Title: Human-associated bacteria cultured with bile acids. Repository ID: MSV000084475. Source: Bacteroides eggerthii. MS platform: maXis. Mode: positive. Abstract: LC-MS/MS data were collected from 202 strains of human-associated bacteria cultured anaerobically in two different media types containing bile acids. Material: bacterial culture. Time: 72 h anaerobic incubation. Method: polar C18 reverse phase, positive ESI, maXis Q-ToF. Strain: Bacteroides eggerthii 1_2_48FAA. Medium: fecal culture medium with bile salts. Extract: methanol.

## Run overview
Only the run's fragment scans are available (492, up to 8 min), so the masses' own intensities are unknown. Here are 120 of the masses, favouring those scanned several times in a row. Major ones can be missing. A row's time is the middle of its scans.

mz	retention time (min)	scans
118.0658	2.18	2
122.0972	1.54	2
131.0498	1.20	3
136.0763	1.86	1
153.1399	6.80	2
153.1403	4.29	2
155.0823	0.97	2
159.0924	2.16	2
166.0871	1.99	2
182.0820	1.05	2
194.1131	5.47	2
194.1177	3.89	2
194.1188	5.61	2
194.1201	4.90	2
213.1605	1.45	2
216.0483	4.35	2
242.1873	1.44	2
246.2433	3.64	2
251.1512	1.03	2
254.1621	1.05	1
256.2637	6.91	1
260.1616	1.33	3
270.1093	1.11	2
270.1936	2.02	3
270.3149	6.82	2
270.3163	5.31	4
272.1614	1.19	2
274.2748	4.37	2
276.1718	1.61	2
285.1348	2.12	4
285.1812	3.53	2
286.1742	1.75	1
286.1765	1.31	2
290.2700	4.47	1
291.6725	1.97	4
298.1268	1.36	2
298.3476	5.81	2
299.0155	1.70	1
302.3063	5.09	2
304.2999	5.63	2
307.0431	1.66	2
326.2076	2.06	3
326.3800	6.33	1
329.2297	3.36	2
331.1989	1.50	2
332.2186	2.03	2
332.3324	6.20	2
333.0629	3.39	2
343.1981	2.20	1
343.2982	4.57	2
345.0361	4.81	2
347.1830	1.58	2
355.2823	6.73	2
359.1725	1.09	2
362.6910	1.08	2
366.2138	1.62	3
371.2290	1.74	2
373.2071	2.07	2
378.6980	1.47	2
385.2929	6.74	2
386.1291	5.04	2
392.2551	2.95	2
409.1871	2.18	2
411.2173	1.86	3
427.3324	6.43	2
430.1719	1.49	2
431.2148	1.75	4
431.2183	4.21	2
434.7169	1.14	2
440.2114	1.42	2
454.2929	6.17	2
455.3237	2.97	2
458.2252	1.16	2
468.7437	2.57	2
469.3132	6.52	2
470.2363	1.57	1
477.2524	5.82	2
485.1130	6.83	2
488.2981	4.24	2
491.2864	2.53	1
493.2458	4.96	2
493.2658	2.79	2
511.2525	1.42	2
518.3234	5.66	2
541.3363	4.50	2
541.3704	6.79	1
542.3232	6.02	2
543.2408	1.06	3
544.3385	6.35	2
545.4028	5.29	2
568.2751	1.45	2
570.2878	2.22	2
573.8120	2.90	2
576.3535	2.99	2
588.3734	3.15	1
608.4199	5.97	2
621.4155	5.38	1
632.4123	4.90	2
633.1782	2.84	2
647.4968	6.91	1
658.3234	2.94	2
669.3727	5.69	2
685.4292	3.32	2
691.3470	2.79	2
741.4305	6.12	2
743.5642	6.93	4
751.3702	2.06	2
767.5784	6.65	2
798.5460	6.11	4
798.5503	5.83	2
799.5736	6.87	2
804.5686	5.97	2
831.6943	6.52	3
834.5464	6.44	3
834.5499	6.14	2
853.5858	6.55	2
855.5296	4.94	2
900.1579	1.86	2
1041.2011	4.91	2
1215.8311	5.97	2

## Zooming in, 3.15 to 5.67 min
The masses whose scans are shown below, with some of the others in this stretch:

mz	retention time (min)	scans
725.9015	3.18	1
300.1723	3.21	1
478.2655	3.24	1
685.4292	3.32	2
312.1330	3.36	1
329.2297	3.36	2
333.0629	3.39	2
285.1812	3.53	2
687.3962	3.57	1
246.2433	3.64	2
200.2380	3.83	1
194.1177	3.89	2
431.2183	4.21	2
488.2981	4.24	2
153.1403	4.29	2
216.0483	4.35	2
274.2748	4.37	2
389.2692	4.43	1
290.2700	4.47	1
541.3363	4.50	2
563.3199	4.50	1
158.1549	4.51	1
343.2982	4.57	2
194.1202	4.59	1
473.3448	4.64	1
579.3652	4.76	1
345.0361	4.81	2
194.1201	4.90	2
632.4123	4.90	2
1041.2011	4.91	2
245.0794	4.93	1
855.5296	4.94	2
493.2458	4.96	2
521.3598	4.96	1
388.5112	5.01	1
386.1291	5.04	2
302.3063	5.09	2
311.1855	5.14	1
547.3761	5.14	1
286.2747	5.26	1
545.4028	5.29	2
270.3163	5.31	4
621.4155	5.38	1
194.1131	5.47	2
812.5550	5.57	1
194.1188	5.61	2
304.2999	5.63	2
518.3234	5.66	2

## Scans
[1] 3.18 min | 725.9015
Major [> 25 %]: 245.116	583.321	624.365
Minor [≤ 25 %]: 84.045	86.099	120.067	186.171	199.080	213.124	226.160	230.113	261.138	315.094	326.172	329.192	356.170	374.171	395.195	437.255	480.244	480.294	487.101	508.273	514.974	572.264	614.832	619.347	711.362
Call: Fragments with one fitting formula: 120.067 C4H10NO3+, 84.045 C4H6NO+. Often a marker: 84.045 (glutamate or glutamine fragment); isomers are possible.

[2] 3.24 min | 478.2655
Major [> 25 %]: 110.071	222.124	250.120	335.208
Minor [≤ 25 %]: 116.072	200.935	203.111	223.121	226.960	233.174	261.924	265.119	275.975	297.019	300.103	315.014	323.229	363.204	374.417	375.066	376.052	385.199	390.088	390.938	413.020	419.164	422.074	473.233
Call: Ion formula probably C21H37N5NaO6+.
Annotated peaks:
- m/z 323.229 C13H31N4O5+
- m/z 265.119 C13H17N2O4+
- m/z 203.111 C5H16N4NaO3+
- m/z 116.072 C5H10NO2+
- m/z 110.071 C5H8N3+

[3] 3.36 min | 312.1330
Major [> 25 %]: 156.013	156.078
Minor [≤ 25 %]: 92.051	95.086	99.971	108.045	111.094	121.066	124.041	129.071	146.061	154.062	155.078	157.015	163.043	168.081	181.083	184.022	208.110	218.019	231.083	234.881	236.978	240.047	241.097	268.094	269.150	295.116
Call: C17H18N3O3+; most likely C17H17N3O3 as [M+H]+. No structure assigned. A better scan would help confirm this.
Annotated peaks:
- m/z 241.097 C14H13N2O2+ (loss of C3H5NO)
- m/z 168.081 C12H10N+
- m/z 156.078 C6H10N3O2+
- m/z 154.062 C6H8N3O2+
- m/z 146.061 C9H8NO+
- m/z 129.071 C10H9+
- m/z 124.041 C6H6NO2+
- m/z 121.066 C8H9O+
- m/z 108.045 C6H6NO+
- m/z 95.086 C7H11+
- m/z 92.051 C6H6N+

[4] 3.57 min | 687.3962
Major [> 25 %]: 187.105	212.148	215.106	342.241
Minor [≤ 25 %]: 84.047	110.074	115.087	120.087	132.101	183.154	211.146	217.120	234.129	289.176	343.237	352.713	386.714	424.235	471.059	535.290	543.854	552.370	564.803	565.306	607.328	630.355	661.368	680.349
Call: Fragments with one fitting formula: 115.087 C5H11N2O+.

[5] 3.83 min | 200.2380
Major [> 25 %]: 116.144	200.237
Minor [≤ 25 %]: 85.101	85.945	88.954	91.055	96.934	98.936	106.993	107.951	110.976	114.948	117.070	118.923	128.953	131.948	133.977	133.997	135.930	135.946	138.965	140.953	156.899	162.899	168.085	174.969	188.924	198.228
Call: Composition C13H30N+; not identified further.
Annotated peaks:
- m/z 200.237 precursor
- m/z 116.144 C7H18N+ (loss of C6H12)
- m/z 85.101 C6H13+

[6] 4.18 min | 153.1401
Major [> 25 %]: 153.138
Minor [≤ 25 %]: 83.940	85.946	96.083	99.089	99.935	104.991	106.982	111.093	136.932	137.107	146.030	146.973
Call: Mass differences fit C3H6 to 111.093. Fragments with one fitting formula: 111.093 C6H11N2+.

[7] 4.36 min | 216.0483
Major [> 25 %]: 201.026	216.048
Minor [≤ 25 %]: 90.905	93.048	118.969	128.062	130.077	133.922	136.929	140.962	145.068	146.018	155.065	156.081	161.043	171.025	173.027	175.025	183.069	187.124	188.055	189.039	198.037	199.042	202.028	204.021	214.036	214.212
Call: C12H10NOS+; most likely C12H9NOS as [M+H]+. No structure assigned.
Annotated peaks:
- m/z 216.048 precursor
- m/z 201.026 C11H7NOS+•
- m/z 198.037 C12H8NS+ (loss of H2O)
- m/z 189.039 C11H9OS+ (loss of HCN)
- m/z 188.055 C11H10NS+ (loss of CO)
- m/z 161.043 C10H9S+ (loss of C2HNO)
- m/z 156.081 C11H10N+ (loss of COS)

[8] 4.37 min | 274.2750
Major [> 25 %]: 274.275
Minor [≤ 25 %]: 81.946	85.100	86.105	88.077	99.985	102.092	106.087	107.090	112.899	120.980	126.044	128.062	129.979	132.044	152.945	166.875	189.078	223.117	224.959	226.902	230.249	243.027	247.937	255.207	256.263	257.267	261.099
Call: Composition C16H36NO2+; not identified further.
Ranked candidates:
- 35% Lauryldiethanolamine, CCCCCCCCCCCCN(CCO)CCO as [M+H]+
- 24% Palmitic acid, CCCCCCCCCCCCCCCC(=O)O as [M+NH4]+
- 41% something else
Annotated peaks:
- m/z 274.275 precursor
- m/z 256.263 C16H34NO+ (loss of H2O)
- m/z 230.249 C14H32NO+ (loss of C2H4O)
- m/z 106.087 C4H12NO2+
- m/z 102.092 C5H12NO+
- m/z 88.077 C4H10NO+
- m/z 85.100 C6H13+

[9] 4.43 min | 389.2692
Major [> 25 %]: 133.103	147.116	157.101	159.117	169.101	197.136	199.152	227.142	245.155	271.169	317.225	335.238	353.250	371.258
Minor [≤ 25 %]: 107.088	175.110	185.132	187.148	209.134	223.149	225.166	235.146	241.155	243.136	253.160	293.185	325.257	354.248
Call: Composition C24H37O4+; not identified further.
Annotated peaks:
- m/z 371.258 C24H35O3+ (loss of H2O)
- m/z 353.250 C24H33O2+ (loss of 2 H2O)
- m/z 335.238 C24H31O+ (loss of 3 H2O)
- m/z 271.169 C18H23O2+
- m/z 245.155 C16H21O2+
- m/z 227.142 C16H19O+
- m/z 225.166 C17H21+
- m/z 209.134 C16H17+
- m/z 187.148 C14H19+
- m/z 185.132 C14H17+
- m/z 169.101 C13H13+
- m/z 159.117 C12H15+
- m/z 157.101 C12H13+
- m/z 147.116 C11H15+

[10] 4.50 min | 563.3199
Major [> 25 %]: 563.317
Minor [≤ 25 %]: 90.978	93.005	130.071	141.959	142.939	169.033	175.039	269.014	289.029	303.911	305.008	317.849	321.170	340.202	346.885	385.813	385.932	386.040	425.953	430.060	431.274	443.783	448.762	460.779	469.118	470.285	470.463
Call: Ion formula probably C29H48NaO9+. A better scan would help confirm this.

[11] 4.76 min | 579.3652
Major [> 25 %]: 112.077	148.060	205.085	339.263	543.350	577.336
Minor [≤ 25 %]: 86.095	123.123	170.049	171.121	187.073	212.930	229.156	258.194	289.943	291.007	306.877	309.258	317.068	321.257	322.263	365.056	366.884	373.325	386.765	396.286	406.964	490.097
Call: Ion formula probably C31H51N2O8+.

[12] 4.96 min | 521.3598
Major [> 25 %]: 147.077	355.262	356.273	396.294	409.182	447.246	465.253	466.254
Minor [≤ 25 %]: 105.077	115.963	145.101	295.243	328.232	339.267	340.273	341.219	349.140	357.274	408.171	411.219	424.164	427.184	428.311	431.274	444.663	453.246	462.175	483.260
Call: Fragments with one fitting formula: 145.101 C11H13+.

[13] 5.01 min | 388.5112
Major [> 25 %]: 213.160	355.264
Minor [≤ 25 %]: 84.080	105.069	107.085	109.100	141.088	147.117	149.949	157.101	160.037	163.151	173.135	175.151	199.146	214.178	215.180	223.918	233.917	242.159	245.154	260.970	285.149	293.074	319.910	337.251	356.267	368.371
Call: Fragments with one fitting formula: 147.117 C11H15+, 84.080 C5H10N+.

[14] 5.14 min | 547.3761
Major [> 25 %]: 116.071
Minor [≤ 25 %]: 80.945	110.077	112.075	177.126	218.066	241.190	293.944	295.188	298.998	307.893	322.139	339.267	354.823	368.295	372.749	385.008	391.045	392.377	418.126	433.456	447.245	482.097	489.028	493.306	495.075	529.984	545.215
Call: Ion formula probably C31H51N2O6+.

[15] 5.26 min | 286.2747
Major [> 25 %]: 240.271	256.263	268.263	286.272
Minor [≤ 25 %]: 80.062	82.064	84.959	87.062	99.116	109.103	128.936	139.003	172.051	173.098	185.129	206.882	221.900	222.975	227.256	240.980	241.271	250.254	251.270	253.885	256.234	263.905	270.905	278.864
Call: Mass differences fit CH2O to 256.263, 2 H2O to 250.254, CH2O2 to 240.271. Candidate ion formulas, none certain: C17H36NO2+, score 0.82. Top candidate: [M+H]+ of C17H35NO2. Under C17H36NO2+: fragments: 268.263 C17H34NO+, 256.263 C16H34NO+, 250.254 C17H32N+, 240.271 C16H34N+, 82.064 C5H8N+. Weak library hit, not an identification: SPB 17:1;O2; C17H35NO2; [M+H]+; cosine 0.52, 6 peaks.

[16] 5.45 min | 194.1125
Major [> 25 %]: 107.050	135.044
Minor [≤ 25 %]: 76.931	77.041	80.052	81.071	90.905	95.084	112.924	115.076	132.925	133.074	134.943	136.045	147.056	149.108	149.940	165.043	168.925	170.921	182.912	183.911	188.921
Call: Unassigned.

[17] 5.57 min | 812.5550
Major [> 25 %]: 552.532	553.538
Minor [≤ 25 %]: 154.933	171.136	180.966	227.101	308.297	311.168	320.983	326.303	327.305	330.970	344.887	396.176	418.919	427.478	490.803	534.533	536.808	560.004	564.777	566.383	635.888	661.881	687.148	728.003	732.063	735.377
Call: A weak lead: SHexCer 35:0;O3, C41H81NO12S, [M+H]+.
Annotated peaks:
- m/z 327.305 C24H39+
- m/z 308.297 C20H38NO+

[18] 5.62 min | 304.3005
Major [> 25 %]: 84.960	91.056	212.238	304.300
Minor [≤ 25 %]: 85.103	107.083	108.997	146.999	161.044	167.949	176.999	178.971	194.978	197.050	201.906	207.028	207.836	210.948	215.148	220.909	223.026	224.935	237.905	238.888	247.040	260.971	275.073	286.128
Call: [M]+ of C21H38N; a weak lead is Benzododecinium, CCCCCCCCCCCC[N+](C)(C)Cc1ccccc1 or something close to it.
Annotated peaks:
- m/z 304.300 precursor
- m/z 212.238 C14H30N+ (loss of C7H8)
- m/z 91.056 C7H7+

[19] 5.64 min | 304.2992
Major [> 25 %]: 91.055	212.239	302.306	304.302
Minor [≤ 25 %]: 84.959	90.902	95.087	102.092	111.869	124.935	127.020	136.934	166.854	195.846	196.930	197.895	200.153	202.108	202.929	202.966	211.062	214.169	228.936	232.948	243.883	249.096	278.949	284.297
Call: [M]+ of C21H38N; a weak lead is Benzododecinium, CCCCCCCCCCCC[N+](C)(C)Cc1ccccc1 or something close to it. Much of the strong signal is not assigned to this ion.

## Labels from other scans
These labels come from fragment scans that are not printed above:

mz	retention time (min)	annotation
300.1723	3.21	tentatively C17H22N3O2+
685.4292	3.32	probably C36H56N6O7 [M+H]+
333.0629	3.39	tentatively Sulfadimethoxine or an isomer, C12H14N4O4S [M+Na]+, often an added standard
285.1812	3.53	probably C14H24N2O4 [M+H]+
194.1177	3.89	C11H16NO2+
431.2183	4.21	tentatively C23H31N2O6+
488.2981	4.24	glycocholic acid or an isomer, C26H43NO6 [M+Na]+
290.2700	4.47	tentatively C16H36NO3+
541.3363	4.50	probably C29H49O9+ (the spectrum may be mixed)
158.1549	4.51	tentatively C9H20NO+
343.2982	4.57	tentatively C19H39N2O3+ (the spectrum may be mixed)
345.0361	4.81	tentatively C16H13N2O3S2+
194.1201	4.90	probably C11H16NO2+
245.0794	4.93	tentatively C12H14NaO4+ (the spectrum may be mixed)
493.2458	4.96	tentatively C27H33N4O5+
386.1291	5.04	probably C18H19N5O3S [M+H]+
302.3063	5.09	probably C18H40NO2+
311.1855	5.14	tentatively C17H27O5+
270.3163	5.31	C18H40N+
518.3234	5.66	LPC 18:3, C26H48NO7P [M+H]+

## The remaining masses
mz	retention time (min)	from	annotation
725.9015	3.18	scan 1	not assigned
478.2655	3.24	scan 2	tentatively C21H37N5NaO6+
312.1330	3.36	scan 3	probably C17H17N3O3 [M+H]+
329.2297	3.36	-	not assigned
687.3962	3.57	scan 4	not assigned
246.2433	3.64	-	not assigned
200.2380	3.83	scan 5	C13H30N+
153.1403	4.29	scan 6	not assigned
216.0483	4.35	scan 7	probably C12H9NOS [M+H]+
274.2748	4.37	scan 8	C16H36NO2+
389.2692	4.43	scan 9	C24H37O4+
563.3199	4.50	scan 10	tentatively C29H48NaO9+
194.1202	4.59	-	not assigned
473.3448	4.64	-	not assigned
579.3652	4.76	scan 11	tentatively C31H51N2O8+
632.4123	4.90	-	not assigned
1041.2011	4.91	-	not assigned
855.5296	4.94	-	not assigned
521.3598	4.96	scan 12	not assigned
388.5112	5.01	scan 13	not assigned
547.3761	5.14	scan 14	tentatively C31H51N2O6+
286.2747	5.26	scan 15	not assigned
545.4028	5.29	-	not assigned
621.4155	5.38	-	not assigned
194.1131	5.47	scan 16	not assigned
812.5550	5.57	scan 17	tentatively SHexCer 35:0;O3, C41H81NO12S [M+H]+
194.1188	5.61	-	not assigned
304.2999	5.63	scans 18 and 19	tentatively Benzododecinium or an isomer, C21H38N [M]+, usually a lab contaminant